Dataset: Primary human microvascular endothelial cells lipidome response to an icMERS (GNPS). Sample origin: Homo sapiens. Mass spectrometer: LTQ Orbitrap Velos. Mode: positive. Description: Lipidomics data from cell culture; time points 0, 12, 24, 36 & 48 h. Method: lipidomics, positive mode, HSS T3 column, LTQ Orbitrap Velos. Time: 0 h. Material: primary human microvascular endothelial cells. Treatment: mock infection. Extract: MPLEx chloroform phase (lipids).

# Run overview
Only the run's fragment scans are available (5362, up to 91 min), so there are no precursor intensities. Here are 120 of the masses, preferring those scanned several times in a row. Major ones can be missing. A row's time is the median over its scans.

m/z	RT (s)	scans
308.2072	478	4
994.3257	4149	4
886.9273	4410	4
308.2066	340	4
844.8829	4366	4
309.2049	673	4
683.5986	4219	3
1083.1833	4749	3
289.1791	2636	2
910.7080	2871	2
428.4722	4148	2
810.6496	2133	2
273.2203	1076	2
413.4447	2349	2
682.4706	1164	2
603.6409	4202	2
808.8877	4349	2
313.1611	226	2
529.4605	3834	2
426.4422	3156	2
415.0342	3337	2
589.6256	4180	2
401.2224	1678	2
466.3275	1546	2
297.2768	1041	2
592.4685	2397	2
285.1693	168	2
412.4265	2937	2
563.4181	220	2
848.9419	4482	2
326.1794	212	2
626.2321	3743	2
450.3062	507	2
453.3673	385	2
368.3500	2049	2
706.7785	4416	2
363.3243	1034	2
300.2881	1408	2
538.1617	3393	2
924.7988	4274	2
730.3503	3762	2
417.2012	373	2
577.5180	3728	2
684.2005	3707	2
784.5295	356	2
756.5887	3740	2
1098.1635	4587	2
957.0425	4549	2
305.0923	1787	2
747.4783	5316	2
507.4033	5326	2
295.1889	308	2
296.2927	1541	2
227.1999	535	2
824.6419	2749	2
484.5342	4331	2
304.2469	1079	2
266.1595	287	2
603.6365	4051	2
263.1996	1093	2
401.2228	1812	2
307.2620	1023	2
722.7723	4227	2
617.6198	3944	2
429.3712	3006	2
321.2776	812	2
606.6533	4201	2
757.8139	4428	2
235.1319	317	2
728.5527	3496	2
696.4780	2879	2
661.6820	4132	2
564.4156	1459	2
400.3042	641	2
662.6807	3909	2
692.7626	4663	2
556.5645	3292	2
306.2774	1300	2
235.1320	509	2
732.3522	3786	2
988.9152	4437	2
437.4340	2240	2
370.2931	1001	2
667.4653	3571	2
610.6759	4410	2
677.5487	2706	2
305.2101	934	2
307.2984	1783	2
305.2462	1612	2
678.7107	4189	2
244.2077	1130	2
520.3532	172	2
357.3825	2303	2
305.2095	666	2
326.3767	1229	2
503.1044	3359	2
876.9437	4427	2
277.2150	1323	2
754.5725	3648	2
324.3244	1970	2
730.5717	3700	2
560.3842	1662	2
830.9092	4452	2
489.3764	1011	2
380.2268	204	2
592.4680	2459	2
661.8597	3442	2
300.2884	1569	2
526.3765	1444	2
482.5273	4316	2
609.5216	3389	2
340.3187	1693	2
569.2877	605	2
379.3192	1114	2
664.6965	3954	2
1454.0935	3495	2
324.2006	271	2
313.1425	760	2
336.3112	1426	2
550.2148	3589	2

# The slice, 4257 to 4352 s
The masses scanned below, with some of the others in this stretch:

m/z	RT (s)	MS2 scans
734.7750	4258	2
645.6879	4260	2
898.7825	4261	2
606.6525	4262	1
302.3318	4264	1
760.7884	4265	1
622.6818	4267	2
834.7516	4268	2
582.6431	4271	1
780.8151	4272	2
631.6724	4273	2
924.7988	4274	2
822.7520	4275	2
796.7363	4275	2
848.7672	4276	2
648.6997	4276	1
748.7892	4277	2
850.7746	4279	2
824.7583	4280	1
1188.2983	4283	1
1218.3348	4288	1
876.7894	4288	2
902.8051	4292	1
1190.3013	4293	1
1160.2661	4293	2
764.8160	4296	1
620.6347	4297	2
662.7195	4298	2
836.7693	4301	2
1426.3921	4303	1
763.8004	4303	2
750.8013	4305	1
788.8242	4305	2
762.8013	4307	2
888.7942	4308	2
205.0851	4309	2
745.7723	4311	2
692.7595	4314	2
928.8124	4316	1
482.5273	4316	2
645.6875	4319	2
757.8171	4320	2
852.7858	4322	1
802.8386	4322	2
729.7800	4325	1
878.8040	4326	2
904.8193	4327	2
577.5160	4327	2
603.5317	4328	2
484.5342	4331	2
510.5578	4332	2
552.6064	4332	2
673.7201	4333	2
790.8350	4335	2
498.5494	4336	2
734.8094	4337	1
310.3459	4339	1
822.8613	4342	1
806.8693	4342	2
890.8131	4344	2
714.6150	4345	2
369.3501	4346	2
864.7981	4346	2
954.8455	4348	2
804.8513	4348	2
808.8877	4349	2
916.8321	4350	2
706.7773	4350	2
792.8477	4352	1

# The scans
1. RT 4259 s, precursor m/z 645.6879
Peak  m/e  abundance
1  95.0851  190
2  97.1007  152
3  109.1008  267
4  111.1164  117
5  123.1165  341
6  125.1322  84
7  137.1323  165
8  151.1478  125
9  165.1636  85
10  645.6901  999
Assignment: Candidate ion formulas, none certain: C45H89O+ 0.64. The first would be C45H88O as [M+H]+. Assuming C45H89O+: fragment formulas: 165.1636 C12H21+, 151.1478 C11H19+, 137.1323 C10H17+, 125.1322 C9H17+, 123.1165 C9H15+, 111.1164 C8H15+, 109.1008 C8H13+, 97.1007 C7H13+, 95.0851 C7H11+.

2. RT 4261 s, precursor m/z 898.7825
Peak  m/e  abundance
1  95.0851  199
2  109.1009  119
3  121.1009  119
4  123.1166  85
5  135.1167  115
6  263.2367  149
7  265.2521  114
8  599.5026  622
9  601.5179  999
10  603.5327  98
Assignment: triacylglycerol; TG 54:5; C57H100O6; [M+NH4]+. Sum composition; the individual chains are not resolved.
Assigned peaks: m/z 603.5327 C39H71O4+ | m/z 601.5179 C39H69O4+ | m/z 599.5026 C39H67O4+ | m/z 265.2521 C18H33O+ | m/z 263.2367 C18H31O+ | m/z 135.1167 C10H15+ | m/z 123.1166 C9H15+ | m/z 121.1009 C9H13+ | m/z 109.1009 C8H13+ | m/z 95.0851 C7H11+

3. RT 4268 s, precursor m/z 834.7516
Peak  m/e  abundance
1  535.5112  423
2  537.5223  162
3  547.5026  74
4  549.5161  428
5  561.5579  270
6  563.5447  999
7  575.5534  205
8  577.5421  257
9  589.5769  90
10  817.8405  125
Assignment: The ion is C52H100NO6+. This scan alone may not settle the call.

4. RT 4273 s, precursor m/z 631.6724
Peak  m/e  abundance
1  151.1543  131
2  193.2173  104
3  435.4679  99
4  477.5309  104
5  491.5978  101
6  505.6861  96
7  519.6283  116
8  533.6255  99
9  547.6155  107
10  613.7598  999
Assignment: Tentative composition C44H87O+. This ion alone may not settle the call. Much of the strong signal is not assigned to this ion.

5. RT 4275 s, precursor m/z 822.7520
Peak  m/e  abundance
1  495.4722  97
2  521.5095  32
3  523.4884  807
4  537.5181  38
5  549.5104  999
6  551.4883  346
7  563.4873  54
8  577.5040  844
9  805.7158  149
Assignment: Tentative composition C51H100NO6+. Confidence 0.85. Likely class: Glycerolipids.
Assigned peaks: m/z 577.5040 C36H67NO4+•

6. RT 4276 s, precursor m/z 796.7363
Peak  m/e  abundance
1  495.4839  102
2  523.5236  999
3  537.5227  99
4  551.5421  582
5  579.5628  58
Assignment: Tentative composition C49H98NO6+. Much of the strong signal is not assigned to this ion.

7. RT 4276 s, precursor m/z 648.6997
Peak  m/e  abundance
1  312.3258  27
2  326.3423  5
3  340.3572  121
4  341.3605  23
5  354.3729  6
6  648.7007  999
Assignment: [M+H]+ of C44H89NO; a weak lead is N-docosyldocosanamide, CCCCCCCCCCCCCCCCCCCCCCNC(=O)CCCCCCCCCCCCCCCCCCCCC or something close to it. Confidence 0.51.
Assigned peaks: m/z 648.7007 C44H90NO+ precursor | m/z 354.3729 C23H48NO+ | m/z 340.3572 C22H46NO+ | m/z 326.3423 C21H44NO+ | m/z 312.3258 C20H42NO+

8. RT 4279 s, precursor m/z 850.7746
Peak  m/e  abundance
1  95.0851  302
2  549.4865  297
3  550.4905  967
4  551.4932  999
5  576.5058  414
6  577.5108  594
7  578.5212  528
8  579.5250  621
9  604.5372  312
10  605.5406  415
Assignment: The ion is C53H102NO6+. The selected precursor is its M+2 isotope peak.

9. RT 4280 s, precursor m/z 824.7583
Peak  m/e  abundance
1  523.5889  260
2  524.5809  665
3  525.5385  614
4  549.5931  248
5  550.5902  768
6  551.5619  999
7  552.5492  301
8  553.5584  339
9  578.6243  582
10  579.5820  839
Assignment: Tentative composition C51H100NO6+. The selected precursor is its M+2 isotope peak.

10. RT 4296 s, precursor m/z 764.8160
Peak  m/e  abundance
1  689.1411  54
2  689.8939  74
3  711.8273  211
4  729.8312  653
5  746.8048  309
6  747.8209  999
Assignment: Tentative composition C51H106NO2+. This scan alone may not settle the call.

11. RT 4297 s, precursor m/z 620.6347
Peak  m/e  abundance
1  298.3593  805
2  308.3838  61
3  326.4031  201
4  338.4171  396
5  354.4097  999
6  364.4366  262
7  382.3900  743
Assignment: The ion is C41H82NO2+. This scan alone may not settle the call. Much of the strong signal is not assigned to this ion.

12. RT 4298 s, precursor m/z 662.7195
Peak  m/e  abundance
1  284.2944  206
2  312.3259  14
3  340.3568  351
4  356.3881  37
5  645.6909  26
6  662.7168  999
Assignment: Tentative composition C45H92NO+. Confidence 0.67.
Structure candidates for C45H91NO [M+H]+, most likely first: CCCCCCCCCCCCCCCCCCCCCCCNC(=O)CCCCCCCCCCCCCCCCCCCCC (in silico), p=0.17 | not listed, p=0.83
Assigned peaks: m/z 662.7168 C45H92NO+ precursor | m/z 645.6909 C45H89O+ (loss of NH3) | m/z 356.3881 C23H50NO+ | m/z 340.3568 C22H46NO+ | m/z 312.3259 C20H42NO+ | m/z 284.2944 C18H38NO+

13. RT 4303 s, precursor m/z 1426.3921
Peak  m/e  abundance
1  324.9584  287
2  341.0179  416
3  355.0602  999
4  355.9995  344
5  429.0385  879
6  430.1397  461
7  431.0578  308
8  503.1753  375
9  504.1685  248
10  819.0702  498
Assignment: Likely siloxane background ion. This scan alone may not settle the call. Confidence 0.93.

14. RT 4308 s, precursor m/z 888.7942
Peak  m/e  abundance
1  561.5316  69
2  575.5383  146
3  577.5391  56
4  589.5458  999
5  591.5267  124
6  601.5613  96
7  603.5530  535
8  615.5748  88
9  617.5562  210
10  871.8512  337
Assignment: Tentative composition C56H106NO6+. This scan alone may not settle the call.

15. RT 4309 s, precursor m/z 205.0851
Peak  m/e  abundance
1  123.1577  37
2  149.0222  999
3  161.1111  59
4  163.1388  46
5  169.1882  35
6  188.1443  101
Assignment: C12H13O3+; most likely C12H12O3 as [M+H]+. No structure assigned. Confidence 0.75.
Structure candidates for C12H14O4 [M+H-H2O]+, most likely first: Monobutyl phthalate, CCCCOC(=O)c1ccccc1C(=O)O, p=0.13 | not listed, p=0.87
Assigned peaks: m/z 149.0222 C8H5O3+ (loss of C4H8)

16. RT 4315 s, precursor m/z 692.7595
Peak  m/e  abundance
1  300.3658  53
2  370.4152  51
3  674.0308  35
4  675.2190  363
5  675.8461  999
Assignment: Likely inorganic or metal-containing ion. This scan alone may not settle the call. Confidence 0.78.

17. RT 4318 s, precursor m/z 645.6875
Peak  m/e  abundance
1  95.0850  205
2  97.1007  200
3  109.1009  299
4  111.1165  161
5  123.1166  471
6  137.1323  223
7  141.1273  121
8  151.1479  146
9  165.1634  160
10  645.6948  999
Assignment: Candidate ion formulas, none certain: C45H89O+ 0.59. The first would be C45H88O as [M+H]+. Assuming C45H89O+: assigned product ions: 165.1634 C12H21+, 151.1479 C11H19+, 141.1273 C9H17O+, 137.1323 C10H17+, 123.1166 C9H15+, 111.1165 C8H15+, 109.1009 C8H13+, 97.1007 C7H13+, 95.0850 C7H11+.

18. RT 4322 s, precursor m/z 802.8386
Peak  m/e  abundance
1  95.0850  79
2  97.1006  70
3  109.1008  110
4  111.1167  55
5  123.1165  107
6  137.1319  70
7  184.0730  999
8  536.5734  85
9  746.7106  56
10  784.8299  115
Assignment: Precursor loses H2O to 784.8299. Fragments with one fitting formula: 137.1319 C10H17+, 123.1165 C9H15+, 111.1167 C8H15+, 109.1008 C8H13+, 97.1006 C7H13+, 95.0850 C7H11+.

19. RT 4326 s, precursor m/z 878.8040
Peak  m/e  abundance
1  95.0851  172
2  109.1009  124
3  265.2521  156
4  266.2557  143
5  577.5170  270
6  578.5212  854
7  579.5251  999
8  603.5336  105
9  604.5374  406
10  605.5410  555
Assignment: Fragments with one fitting formula: 109.1009 C8H13+, 95.0851 C7H11+.

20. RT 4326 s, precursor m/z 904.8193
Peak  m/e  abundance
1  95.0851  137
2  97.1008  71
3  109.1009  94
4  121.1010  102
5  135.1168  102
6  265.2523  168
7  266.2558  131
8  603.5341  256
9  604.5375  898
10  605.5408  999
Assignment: Fragments with one fitting formula: 135.1168 C10H15+, 121.1010 C9H13+, 109.1009 C8H13+, 97.1008 C7H13+, 95.0851 C7H11+.

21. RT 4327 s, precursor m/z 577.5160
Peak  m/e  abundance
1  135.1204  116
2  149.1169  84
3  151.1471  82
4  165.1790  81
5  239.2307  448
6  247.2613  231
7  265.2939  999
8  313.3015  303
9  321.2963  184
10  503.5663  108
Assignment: The ion is C37H69O4+. This scan alone may not settle the call.

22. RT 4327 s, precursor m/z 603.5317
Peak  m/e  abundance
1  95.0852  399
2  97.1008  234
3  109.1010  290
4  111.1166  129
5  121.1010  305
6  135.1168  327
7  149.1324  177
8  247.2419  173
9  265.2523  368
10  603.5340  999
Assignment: The ion is C39H71O4+. Confidence 1.00. Likely class: Glycerolipids.
Assigned peaks: m/z 603.5340 C39H71O4+ precursor | m/z 265.2523 C18H33O+ | m/z 247.2419 C18H31+ | m/z 149.1324 C11H17+ | m/z 135.1168 C10H15+ | m/z 121.1010 C9H13+ | m/z 111.1166 C8H15+ | m/z 109.1010 C8H13+ | m/z 97.1008 C7H13+ | m/z 95.0852 C7H11+

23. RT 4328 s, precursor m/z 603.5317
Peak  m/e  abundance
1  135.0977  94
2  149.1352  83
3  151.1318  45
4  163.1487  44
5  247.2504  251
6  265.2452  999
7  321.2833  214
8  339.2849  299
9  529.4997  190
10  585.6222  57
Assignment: Tentative composition C39H71O4+. Much of the strong signal is not assigned to this ion.

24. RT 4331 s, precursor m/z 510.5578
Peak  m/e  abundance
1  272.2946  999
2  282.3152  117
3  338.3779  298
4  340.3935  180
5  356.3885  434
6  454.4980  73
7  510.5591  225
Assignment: C34H72NO+; most likely C34H72NO as [M]+. No structure assigned. Confidence 0.77.
Structure candidates for C34H72NO [M]+, most likely first: CCCCCCCCCCCCCCCCC[N+](CCO)(CCCC)CCCCCCCCCCC (in silico), p=0.14 | not listed, p=0.86
Assigned peaks: m/z 510.5591 C34H72NO+ precursor | m/z 454.4980 C30H64NO+ (loss of C4H8) | m/z 356.3885 C23H50NO+ (loss of C11H22) | m/z 340.3935 C23H50N+ (loss of C11H22O) | m/z 338.3779 C23H48N+ (loss of C11H24O) | m/z 282.3152 C19H40N+ | m/z 272.2946 C17H38NO+

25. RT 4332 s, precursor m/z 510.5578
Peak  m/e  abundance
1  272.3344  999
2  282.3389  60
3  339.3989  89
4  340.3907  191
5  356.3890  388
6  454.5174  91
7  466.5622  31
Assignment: The ion is C34H72NO+. This scan alone may not settle the call. Much of the strong signal is not assigned to this ion.

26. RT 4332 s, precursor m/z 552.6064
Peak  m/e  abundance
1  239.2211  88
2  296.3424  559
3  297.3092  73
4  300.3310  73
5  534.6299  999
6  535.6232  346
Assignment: Likely inorganic or metal-containing ion. Confidence 0.80.

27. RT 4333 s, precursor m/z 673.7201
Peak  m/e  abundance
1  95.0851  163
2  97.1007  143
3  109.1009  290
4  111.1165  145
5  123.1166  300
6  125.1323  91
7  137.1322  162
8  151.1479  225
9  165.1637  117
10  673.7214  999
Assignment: Candidate ion formulas, none certain: C47H93O+ 0.67. The first would be C47H92O as [M+H]+. Assuming C47H93O+: fragment formulas: 165.1637 C12H21+, 151.1479 C11H19+, 137.1322 C10H17+, 125.1323 C9H17+, 123.1166 C9H15+, 111.1165 C8H15+, 109.1009 C8H13+, 97.1007 C7H13+, 95.0851 C7H11+.

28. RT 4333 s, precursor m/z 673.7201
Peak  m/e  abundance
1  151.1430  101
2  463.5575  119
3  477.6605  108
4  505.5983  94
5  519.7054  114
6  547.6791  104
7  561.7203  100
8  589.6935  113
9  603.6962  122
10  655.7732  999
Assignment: Likely inorganic or metal-containing ion. Confidence 0.65.

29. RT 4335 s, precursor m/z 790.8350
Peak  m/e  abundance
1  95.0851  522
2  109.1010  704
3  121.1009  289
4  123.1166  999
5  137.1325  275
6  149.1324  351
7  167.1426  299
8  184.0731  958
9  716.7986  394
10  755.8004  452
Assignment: Precursor loses H2O + NH3 to 755.8004. Fragments with one fitting formula: 149.1324 C11H17+, 137.1325 C10H17+, 123.1166 C9H15+, 121.1009 C9H13+, 109.1010 C8H13+, 95.0851 C7H11+.

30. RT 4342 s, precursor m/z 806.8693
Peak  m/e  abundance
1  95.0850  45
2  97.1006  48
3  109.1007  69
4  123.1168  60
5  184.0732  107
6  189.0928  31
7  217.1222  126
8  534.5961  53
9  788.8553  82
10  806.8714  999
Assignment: Fragments with one fitting formula: 123.1168 C9H15+, 109.1007 C8H13+, 97.1006 C7H13+, 95.0850 C7H11+.

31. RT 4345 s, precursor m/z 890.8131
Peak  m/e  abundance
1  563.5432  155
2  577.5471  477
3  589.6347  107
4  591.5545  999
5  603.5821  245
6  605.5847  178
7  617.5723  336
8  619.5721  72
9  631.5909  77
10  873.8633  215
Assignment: Tentative composition C56H108NO6+. This scan alone may not settle the call. Confidence 0.69.
Assigned peaks: m/z 605.5847 C40H77O3+

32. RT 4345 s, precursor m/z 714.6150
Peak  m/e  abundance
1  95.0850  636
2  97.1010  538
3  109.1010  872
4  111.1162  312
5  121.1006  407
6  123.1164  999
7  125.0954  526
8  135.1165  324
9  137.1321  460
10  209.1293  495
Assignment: Tentatively the lipid CE 22:6 (C49H76O2, [M+NH4]+). This scan alone may not settle the call. Confidence 0.61.
Assigned peaks: m/z 137.1321 C10H17+ | m/z 135.1165 C10H15+ | m/z 125.0954 C8H13O+ | m/z 123.1164 C9H15+ | m/z 121.1006 C9H13+ | m/z 111.1162 C8H15+ | m/z 109.1010 C8H13+ | m/z 97.1010 C7H13+ | m/z 95.0850 C7H11+

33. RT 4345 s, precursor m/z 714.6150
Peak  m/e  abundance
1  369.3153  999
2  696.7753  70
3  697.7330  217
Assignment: Tentative composition C49H80NO2+. This scan alone may not settle the call. Confidence 0.78.
Assigned peaks: m/z 369.3153 C26H41O+

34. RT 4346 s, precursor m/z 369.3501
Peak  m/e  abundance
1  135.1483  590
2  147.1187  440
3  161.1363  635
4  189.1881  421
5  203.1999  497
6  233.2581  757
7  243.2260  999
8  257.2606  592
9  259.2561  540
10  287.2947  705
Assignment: The ion is C27H45+. This scan alone may not settle the call. Much of the strong signal is not assigned to this ion.

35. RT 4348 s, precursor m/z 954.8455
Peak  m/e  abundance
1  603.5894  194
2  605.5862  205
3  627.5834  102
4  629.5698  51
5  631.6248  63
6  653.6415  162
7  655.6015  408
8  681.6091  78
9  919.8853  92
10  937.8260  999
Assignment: Tentative composition C61H112NO6+.

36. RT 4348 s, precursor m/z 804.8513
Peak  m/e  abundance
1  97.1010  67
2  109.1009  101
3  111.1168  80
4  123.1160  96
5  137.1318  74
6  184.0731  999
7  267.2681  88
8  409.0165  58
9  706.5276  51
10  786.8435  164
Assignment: Precursor loses H2O to 786.8435. Fragments with one fitting formula: 137.1318 C10H17+, 123.1160 C9H15+, 111.1168 C8H15+, 109.1009 C8H13+, 97.1010 C7H13+.

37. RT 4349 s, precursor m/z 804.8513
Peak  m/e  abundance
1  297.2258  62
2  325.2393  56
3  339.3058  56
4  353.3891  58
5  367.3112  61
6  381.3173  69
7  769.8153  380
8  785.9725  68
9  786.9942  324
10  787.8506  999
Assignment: Tentative composition C54H110NO2+. This scan alone may not settle the call. Confidence 0.73.
Assigned peaks: m/z 769.8153 C54H105O+ (loss of H2O + NH3)

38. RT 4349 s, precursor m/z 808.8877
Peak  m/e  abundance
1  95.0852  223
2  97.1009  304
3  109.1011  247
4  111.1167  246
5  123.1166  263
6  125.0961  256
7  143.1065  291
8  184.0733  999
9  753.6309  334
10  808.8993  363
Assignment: Fragments with one fitting formula: 143.1065 C8H15O2+, 125.0961 C8H13O+, 123.1166 C9H15+, 111.1167 C8H15+, 109.1011 C8H13+, 97.1009 C7H13+, 95.0852 C7H11+.

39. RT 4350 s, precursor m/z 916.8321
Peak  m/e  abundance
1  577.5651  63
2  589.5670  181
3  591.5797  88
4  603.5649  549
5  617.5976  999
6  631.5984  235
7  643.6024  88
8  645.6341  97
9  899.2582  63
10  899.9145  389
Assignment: Tentative composition C58H110NO6+.

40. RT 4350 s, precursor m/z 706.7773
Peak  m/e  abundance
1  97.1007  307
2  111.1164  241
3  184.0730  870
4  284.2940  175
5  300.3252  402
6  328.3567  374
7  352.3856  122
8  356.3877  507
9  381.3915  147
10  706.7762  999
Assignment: Fragments with one fitting formula: 111.1164 C8H15+, 97.1007 C7H13+.

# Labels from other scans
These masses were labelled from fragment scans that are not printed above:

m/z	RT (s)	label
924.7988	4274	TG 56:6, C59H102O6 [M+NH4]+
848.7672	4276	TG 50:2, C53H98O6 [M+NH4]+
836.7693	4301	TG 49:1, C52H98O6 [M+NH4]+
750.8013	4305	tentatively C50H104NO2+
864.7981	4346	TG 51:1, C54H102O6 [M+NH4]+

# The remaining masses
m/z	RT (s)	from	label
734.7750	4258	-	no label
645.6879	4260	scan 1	no label
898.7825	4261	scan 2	TG 54:5, C57H100O6 [M+NH4]+
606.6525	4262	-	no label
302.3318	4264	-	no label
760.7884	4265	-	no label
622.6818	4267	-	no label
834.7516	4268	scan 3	probably C52H100NO6+
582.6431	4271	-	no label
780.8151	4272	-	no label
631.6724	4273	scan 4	tentatively C44H87O+ (the spectrum may be mixed)
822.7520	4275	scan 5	tentatively C51H100NO6+
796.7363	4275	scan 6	tentatively C49H98NO6+ (the spectrum may be mixed)
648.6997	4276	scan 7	tentatively N-docosyldocosanamide or an isomer, C44H89NO [M+H]+
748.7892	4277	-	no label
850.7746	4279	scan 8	perhaps an isotope peak of C53H102NO6+
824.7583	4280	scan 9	perhaps an isotope peak of C51H100NO6+
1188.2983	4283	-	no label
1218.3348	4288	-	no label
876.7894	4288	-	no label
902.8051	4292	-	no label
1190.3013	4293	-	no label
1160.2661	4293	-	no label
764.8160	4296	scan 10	tentatively C51H106NO2+
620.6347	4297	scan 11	probably C41H82NO2+ (the spectrum may be mixed)
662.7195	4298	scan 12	tentatively C45H92NO+
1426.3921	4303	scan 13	probably a siloxane background ion
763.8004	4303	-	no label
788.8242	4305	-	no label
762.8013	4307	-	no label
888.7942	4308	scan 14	tentatively C56H106NO6+
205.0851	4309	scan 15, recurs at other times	probably C12H12O3 [M+H]+ (perhaps background, or a peak's tail)
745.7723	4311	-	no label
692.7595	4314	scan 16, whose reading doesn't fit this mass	no label
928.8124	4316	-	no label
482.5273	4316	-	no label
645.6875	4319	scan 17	no label
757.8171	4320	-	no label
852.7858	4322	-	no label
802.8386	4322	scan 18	no label
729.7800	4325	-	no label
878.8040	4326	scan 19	no label
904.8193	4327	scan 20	no label
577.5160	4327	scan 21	probably C37H69O4+
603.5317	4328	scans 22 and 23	C39H71O4+
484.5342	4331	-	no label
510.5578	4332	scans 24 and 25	probably C34H72NO [M]+
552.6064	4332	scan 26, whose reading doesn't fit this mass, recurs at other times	no label (perhaps background, or a peak's tail)
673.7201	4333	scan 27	no label
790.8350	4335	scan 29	no label
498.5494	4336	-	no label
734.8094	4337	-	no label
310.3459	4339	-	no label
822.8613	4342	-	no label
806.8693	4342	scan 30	no label
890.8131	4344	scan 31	tentatively C56H108NO6+
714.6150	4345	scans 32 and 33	tentatively CE 22:6, C49H76O2 [M+NH4]+
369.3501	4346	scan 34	probably C27H45+ (the spectrum may be mixed)
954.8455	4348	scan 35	tentatively C61H112NO6+
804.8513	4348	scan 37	tentatively C54H110NO2+
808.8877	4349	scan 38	no label
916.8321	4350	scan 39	tentatively C58H110NO6+
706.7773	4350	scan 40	no label
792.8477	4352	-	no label